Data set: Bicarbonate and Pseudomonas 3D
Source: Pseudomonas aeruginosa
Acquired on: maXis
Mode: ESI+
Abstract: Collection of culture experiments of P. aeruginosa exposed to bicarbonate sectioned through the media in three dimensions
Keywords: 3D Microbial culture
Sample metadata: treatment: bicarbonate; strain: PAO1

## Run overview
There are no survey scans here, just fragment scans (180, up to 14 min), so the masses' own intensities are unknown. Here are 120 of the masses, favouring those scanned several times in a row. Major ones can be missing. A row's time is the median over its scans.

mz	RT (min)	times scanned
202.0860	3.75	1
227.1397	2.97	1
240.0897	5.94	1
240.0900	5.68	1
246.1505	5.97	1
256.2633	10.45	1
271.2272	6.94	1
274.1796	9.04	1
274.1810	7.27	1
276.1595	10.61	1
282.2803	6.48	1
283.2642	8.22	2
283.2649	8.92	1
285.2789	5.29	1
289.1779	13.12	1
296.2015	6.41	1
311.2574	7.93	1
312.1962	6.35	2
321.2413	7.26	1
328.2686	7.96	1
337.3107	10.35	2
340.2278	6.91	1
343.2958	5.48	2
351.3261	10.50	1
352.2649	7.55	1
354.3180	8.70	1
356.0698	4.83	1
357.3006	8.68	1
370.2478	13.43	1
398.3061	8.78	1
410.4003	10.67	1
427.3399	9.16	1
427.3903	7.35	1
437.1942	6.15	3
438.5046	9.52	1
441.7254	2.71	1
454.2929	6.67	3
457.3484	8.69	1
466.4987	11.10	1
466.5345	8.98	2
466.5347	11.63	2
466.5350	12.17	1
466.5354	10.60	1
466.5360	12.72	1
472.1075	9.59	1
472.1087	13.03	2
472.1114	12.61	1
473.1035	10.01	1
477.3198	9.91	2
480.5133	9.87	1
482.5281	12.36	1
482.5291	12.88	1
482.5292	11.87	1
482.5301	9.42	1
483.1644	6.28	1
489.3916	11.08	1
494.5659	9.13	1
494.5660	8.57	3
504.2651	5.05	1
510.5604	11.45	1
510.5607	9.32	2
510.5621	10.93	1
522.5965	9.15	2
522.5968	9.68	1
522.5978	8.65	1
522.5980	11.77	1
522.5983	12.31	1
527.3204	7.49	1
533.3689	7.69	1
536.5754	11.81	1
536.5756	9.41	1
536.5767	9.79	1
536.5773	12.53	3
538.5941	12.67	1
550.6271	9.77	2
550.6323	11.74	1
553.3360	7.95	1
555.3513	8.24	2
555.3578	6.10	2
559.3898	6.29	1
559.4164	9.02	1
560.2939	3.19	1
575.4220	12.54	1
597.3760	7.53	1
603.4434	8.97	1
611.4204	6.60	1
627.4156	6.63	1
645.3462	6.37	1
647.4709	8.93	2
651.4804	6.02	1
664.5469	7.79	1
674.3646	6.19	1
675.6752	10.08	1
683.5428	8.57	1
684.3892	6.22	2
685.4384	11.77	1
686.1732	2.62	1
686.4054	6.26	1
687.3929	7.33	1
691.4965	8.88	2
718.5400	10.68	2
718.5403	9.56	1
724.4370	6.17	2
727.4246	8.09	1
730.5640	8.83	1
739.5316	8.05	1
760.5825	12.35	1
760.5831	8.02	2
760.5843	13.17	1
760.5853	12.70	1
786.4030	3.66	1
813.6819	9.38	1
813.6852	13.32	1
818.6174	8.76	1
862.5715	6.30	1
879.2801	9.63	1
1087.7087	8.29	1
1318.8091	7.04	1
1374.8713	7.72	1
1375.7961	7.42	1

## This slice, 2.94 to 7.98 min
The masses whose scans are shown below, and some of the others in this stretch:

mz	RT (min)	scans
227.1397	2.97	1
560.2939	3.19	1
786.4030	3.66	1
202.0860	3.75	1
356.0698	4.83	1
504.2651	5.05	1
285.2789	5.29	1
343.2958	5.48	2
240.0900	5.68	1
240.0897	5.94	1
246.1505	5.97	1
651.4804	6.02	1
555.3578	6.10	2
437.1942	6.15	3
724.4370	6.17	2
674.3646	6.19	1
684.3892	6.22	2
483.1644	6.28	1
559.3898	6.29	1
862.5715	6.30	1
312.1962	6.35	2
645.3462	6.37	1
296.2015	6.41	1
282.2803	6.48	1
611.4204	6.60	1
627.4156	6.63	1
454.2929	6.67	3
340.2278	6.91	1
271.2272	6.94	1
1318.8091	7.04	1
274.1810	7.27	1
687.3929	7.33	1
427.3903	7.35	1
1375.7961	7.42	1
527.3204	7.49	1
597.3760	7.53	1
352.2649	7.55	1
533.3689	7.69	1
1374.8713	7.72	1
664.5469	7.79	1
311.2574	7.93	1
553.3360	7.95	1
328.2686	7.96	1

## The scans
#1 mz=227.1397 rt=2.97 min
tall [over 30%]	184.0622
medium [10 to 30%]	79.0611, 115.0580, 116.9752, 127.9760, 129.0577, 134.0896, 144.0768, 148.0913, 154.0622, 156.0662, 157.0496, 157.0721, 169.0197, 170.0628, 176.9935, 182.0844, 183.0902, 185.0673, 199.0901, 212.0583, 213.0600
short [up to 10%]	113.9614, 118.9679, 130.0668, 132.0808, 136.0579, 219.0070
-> Formula: undetermined. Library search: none.

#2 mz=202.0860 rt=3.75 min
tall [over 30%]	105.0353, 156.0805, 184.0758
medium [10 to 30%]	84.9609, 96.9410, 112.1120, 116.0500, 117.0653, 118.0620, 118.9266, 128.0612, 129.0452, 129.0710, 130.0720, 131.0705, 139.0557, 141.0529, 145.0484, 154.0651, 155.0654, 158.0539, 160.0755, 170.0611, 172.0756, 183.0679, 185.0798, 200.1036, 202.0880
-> Precursor loses H2O to 184.0758, CH2O to 172.0756, C2H2O to 160.0755, CH2O2 to 156.0805. Fragments with one fitting formula: 156.0805 C11H10N+, 116.0500 C8H6N+. Formula: undetermined. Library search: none.

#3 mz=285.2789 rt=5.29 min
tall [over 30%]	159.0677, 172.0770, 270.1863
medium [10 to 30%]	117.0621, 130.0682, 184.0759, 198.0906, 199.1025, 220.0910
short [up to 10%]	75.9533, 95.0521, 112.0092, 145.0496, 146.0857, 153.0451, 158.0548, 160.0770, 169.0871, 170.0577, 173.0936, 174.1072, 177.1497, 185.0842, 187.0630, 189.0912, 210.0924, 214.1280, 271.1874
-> Ion formula probably C18H37O2+. Much of the strong signal is not assigned to this ion.

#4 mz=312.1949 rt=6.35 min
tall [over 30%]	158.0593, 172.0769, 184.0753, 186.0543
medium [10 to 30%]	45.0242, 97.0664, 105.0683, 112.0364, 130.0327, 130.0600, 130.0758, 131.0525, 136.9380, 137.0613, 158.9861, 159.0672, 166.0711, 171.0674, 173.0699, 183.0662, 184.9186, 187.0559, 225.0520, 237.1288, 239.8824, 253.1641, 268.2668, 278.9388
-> Ranked ion formulas (unconfirmed): C20H26NO2+ 0.69. If right, neutral C20H25NO2, [M+H]+. If C20H26NO2+: fragment formulas: 237.1288 C17H17O+, 186.0543 C11H8NO2+, 184.0753 C12H10NO+, 158.0593 C10H8NO+. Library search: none.

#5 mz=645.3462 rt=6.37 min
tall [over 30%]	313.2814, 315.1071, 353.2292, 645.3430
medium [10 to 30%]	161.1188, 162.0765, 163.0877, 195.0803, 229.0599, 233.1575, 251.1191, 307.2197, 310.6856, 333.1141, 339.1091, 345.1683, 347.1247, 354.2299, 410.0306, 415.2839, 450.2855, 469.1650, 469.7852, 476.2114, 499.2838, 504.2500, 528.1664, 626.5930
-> Ion formula probably C30H54NaO13+. A better scan would help confirm this.

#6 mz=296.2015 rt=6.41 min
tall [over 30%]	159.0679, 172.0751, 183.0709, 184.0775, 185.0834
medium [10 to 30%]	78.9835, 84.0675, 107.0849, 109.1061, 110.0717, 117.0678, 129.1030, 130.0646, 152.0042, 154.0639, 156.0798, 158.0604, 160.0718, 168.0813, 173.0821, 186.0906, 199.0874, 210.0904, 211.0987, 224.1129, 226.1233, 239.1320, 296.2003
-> Ion formula probably C20H26NO+.

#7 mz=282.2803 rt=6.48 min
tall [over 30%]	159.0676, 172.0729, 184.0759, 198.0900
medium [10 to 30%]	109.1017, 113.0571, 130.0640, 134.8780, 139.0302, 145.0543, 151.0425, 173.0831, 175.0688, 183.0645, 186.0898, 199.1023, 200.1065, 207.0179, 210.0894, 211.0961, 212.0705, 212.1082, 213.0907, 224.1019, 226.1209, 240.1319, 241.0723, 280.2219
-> Fragments with one fitting formula: 109.1017 C8H13+. Formula: undetermined. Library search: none.

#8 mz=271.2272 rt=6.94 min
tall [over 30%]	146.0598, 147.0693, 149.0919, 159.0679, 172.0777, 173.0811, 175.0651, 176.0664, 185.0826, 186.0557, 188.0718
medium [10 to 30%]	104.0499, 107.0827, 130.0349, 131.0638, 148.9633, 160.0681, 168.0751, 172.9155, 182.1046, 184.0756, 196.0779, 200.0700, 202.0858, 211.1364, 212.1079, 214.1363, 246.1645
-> Formula: undetermined. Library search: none.

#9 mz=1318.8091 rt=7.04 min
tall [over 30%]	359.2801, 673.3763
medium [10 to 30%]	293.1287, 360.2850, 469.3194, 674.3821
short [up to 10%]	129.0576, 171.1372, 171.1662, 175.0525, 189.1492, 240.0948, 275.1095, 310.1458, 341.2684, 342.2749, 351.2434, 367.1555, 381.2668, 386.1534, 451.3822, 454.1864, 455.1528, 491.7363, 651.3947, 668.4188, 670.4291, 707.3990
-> Ion formula probably C64H120NO26+. Another ion of the same compound would help confirm this. Much of the strong signal is not assigned to this ion.

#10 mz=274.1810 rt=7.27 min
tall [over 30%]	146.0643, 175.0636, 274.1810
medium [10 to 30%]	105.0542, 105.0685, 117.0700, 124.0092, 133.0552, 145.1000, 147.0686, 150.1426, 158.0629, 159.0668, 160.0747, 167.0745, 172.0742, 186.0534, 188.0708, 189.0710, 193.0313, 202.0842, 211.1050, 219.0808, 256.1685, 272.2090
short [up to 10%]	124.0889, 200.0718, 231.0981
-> Ion C17H24NO2+, likely [M+H]+ of C17H23NO2; structure open.
Peak formulas, by exact mass:
m/z 105.0685 C8H9+ (C9H15NO2 lost)
m/z 117.0700 C9H9+ (C8H15NO2 lost)
m/z 145.1000 C11H13+ (C6H11NO2 lost)
m/z 147.0686 C9H9NO+•
m/z 159.0668 C10H9NO+•
m/z 160.0747 C10H10NO+ (C7H14O lost)
m/z 172.0742 C11H10NO+ (C6H14O lost)
m/z 175.0636 C10H9NO2+•
m/z 188.0708 C11H10NO2+ (C6H14 lost)
m/z 256.1685 C17H22NO+ (H2O lost)
m/z 274.1810 precursor

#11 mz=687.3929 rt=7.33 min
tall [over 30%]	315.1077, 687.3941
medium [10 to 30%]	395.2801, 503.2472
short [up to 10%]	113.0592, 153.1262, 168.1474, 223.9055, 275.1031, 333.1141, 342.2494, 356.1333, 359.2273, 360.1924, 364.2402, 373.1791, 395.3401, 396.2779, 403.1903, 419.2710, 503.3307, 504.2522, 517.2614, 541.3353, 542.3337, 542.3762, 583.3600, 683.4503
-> Ion formula probably C33H60NaO13+.
Peak formulas, by exact mass:
m/z 113.0592 C6H9O2+
m/z 153.1262 C10H17O+
m/z 315.1077 C14H19O8+
m/z 395.2801 C23H39O5+
m/z 403.1903 C17H32NaO9+
m/z 503.3307 C28H48NaO6+ (C5H12O7 lost)
m/z 687.3941 precursor

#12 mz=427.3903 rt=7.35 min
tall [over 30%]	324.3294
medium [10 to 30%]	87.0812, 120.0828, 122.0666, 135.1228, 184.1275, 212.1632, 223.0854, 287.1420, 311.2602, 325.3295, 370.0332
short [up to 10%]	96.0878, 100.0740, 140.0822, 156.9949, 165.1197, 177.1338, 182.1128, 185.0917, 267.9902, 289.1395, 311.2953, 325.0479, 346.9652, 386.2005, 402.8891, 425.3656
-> Composition C25H51N2O3+; not identified further. A better scan would help confirm this. Much of the strong signal is not assigned to this ion.

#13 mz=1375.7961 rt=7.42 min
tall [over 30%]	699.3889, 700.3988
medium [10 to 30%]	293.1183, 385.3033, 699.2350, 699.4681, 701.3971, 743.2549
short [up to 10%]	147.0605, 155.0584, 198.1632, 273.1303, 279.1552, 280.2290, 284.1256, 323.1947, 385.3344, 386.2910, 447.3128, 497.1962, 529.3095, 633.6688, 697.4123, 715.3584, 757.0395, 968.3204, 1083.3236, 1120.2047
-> Ion formula probably C68H120NaO26+. Another ion of the same compound would help confirm this. Much of the strong signal is not assigned to this ion.

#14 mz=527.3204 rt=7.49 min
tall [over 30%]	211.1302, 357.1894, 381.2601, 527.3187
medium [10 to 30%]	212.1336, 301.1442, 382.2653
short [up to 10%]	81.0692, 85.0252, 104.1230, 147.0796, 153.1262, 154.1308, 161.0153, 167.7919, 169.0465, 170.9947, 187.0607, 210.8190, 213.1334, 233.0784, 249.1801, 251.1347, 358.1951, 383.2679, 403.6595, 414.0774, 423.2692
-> [M+Na]+ of C26H48O9; probably Rha-C10-C10, CCCCCCCC(CC(=O)O)OC(=O)CC(CCCCCCC)OC1OC(C)C(O)C(O)C1O or a near isomer. Likely class: Fatty Acyls.
Peak formulas, by exact mass:
m/z 81.0692 C6H9+
m/z 85.0252 C2H6NaO2+
m/z 147.0796 C10H11O+
m/z 153.1262 C10H17O+
m/z 169.0465 C6H10NaO4+
m/z 187.0607 C8H11O5+
m/z 211.1302 C10H20NaO3+
m/z 381.2601 C20H38NaO5+ (C6H10O4 lost)
m/z 423.2692 C22H40NaO6+ (C4H8O3 lost)
m/z 527.3187 precursor

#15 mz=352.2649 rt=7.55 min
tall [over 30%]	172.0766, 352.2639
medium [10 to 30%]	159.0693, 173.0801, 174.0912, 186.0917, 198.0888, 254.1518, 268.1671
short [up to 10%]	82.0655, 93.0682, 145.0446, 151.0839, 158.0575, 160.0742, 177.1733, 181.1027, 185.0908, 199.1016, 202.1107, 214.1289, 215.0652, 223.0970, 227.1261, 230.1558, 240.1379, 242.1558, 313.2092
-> Ion C24H34NO+, likely [M+H]+ of C24H33NO; structure open. Likely class: Quinolines and derivatives.
Peak formulas, by exact mass:
m/z 82.0655 C5H8N+
m/z 172.0766 C11H10NO+ (C13H24 lost)
m/z 174.0912 C11H12NO+ (C13H22 lost)
m/z 186.0917 C12H12NO+ (C12H22 lost)
m/z 240.1379 C16H18NO+ (C8H16 lost)
m/z 254.1518 C17H20NO+ (C7H14 lost)
m/z 268.1671 C18H22NO+ (C6H12 lost)
m/z 352.2639 precursor
Chance of each structure for C24H33NO [M+H]+:
2-pentadeca-6,9-dienyl-1H-quinolin-4-one, CCCCCC=CCC=CCCCCCc1cc(=O)c2ccccc2[nH]1 0.38
not listed 0.62

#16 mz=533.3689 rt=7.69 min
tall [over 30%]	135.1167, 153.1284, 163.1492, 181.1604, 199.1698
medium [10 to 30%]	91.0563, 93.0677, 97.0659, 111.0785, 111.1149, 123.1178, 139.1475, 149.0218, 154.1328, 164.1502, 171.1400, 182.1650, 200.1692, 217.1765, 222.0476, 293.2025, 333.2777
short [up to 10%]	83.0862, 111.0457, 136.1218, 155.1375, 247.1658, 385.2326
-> [M+H]+ of C28H52O9; a weak lead is CCCCCCCCCC(CC(=O)OC(CCCCCCC)CC(=O)O)OC1OC(C)C(O)C(O)C1O or something close to it.

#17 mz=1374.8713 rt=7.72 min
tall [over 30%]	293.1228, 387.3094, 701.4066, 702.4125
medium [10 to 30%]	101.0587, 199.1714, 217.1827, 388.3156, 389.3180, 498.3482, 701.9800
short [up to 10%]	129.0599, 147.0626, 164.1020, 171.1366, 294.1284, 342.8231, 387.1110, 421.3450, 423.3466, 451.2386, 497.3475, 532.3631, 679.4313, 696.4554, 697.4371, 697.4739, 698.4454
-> Ion formula probably C68H128NO26+. Another ion of the same compound would help confirm this.
Peak formulas, by exact mass:
m/z 101.0587 C5H9O2+
m/z 171.1366 C10H19O2+
m/z 217.1827 C15H23N+•
m/z 293.1228 C12H21O8+
m/z 387.1110 C13H23O13+
m/z 387.3094 C22H43O5+
m/z 389.3180 C29H41+
m/z 421.3450 C30H45O+
m/z 423.3466 C26H47O4+
m/z 451.2386 C35H31+
m/z 497.3475 C28H49O7+
m/z 498.3482 C35H46O2+•

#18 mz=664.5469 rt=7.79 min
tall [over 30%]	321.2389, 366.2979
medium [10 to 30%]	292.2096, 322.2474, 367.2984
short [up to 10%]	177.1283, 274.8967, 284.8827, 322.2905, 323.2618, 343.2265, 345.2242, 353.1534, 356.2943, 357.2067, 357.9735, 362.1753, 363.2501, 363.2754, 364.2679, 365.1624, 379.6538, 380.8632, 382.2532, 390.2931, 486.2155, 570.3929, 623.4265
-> Ion formula probably C40H74NO6+. A better scan would help confirm this.
Peak formulas, by exact mass:
m/z 177.1283 C12H17O+
m/z 292.2096 C14H30NO5+
m/z 322.2474 C20H34O3+•
m/z 343.2265 C22H31O3+
m/z 345.2242 C18H33O6+
m/z 356.2943 C24H38NO+
m/z 357.2067 C22H29O4+
m/z 363.2501 C22H35O4+
m/z 363.2754 C19H39O6+
m/z 364.2679 C18H38NO6+
m/z 366.2979 C22H40NO3+

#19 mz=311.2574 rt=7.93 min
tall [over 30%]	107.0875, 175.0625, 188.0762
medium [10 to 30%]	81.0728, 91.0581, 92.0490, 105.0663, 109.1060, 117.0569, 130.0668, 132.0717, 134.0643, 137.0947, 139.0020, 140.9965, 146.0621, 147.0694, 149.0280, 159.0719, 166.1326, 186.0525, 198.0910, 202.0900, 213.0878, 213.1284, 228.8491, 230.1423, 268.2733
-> Ion formula probably C19H35O3+. This spectrum alone may not be enough to confirm it. Much of the strong signal is not assigned to this ion.

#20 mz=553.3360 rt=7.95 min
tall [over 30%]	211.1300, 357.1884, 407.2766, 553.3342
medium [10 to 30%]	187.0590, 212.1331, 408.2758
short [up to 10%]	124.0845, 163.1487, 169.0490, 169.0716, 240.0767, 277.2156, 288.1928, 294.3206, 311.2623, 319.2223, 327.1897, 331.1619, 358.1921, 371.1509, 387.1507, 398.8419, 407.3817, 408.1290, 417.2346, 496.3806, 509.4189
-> Ion C28H50NaO9+, likely [M+Na]+ of C28H50O9; structure open. Likely class: Fatty Acyls. A better scan would help confirm this.
Peak formulas, by exact mass:
m/z 163.1487 C12H19+
m/z 169.0490 C8H9O4+
m/z 169.0716 C5H13O6+
m/z 187.0590 C8H11O5+
m/z 211.1300 C10H20NaO3+
m/z 319.2223 C18H32NaO3+
m/z 407.2766 C22H40NaO5+ (C6H10O4 lost)
m/z 553.3342 precursor
Chance of each structure for C28H50O9 [M+Na]+:
CCCCC=CCCCC(CC(=O)OC(CCCCCCC)CC(=O)O)OC1OC(C)C(O)C(O)C1O 0.17
CCCCCCCC=CC(CC(=O)O)OC(=O)CC(CCCCCCC)OC1OC(C)C(O)C(O)C1O (in silico) 0.14
not listed 0.69

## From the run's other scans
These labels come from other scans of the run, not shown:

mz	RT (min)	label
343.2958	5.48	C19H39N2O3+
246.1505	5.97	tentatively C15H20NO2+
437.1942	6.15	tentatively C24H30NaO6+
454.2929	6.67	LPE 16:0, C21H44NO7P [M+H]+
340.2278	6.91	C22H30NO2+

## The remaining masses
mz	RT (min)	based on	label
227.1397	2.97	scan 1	unassigned
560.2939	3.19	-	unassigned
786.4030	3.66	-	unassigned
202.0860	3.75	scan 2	unassigned
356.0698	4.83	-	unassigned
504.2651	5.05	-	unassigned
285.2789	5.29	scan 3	tentatively C18H37O2+ (the spectrum may be mixed)
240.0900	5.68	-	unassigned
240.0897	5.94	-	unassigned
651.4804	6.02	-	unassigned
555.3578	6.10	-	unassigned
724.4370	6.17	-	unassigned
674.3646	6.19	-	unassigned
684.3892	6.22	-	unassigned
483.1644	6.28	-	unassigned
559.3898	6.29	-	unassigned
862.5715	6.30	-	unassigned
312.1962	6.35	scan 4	unassigned
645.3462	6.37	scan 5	tentatively C30H54NaO13+
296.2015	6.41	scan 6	tentatively C20H26NO+
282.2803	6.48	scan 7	unassigned
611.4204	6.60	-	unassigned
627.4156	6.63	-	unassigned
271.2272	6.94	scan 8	unassigned
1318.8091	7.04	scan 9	tentatively C64H120NO26+ (the spectrum may be mixed)
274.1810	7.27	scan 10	probably C17H23NO2 [M+H]+
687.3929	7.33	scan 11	tentatively C33H60NaO13+
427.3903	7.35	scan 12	probably C25H51N2O3+ (the spectrum may be mixed)
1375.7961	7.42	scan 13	tentatively C68H120NaO26+ (the spectrum may be mixed)
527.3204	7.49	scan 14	likely Rha-C10-C10 or an isomer, C26H48O9 [M+Na]+
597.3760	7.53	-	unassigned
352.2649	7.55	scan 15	probably C24H33NO [M+H]+
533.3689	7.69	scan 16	tentatively CCCCCCCCCC(CC(=O)OC(CCCCCCC)CC(=O)O)OC1OC(C)C(O)C(O)C1O or an isomer, C28H52O9 [M+H]+
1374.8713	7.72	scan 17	tentatively C68H128NO26+
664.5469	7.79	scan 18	tentatively C40H74NO6+
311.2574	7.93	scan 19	tentatively C19H35O3+ (the spectrum may be mixed)
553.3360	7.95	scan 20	probably C28H50O9 [M+Na]+
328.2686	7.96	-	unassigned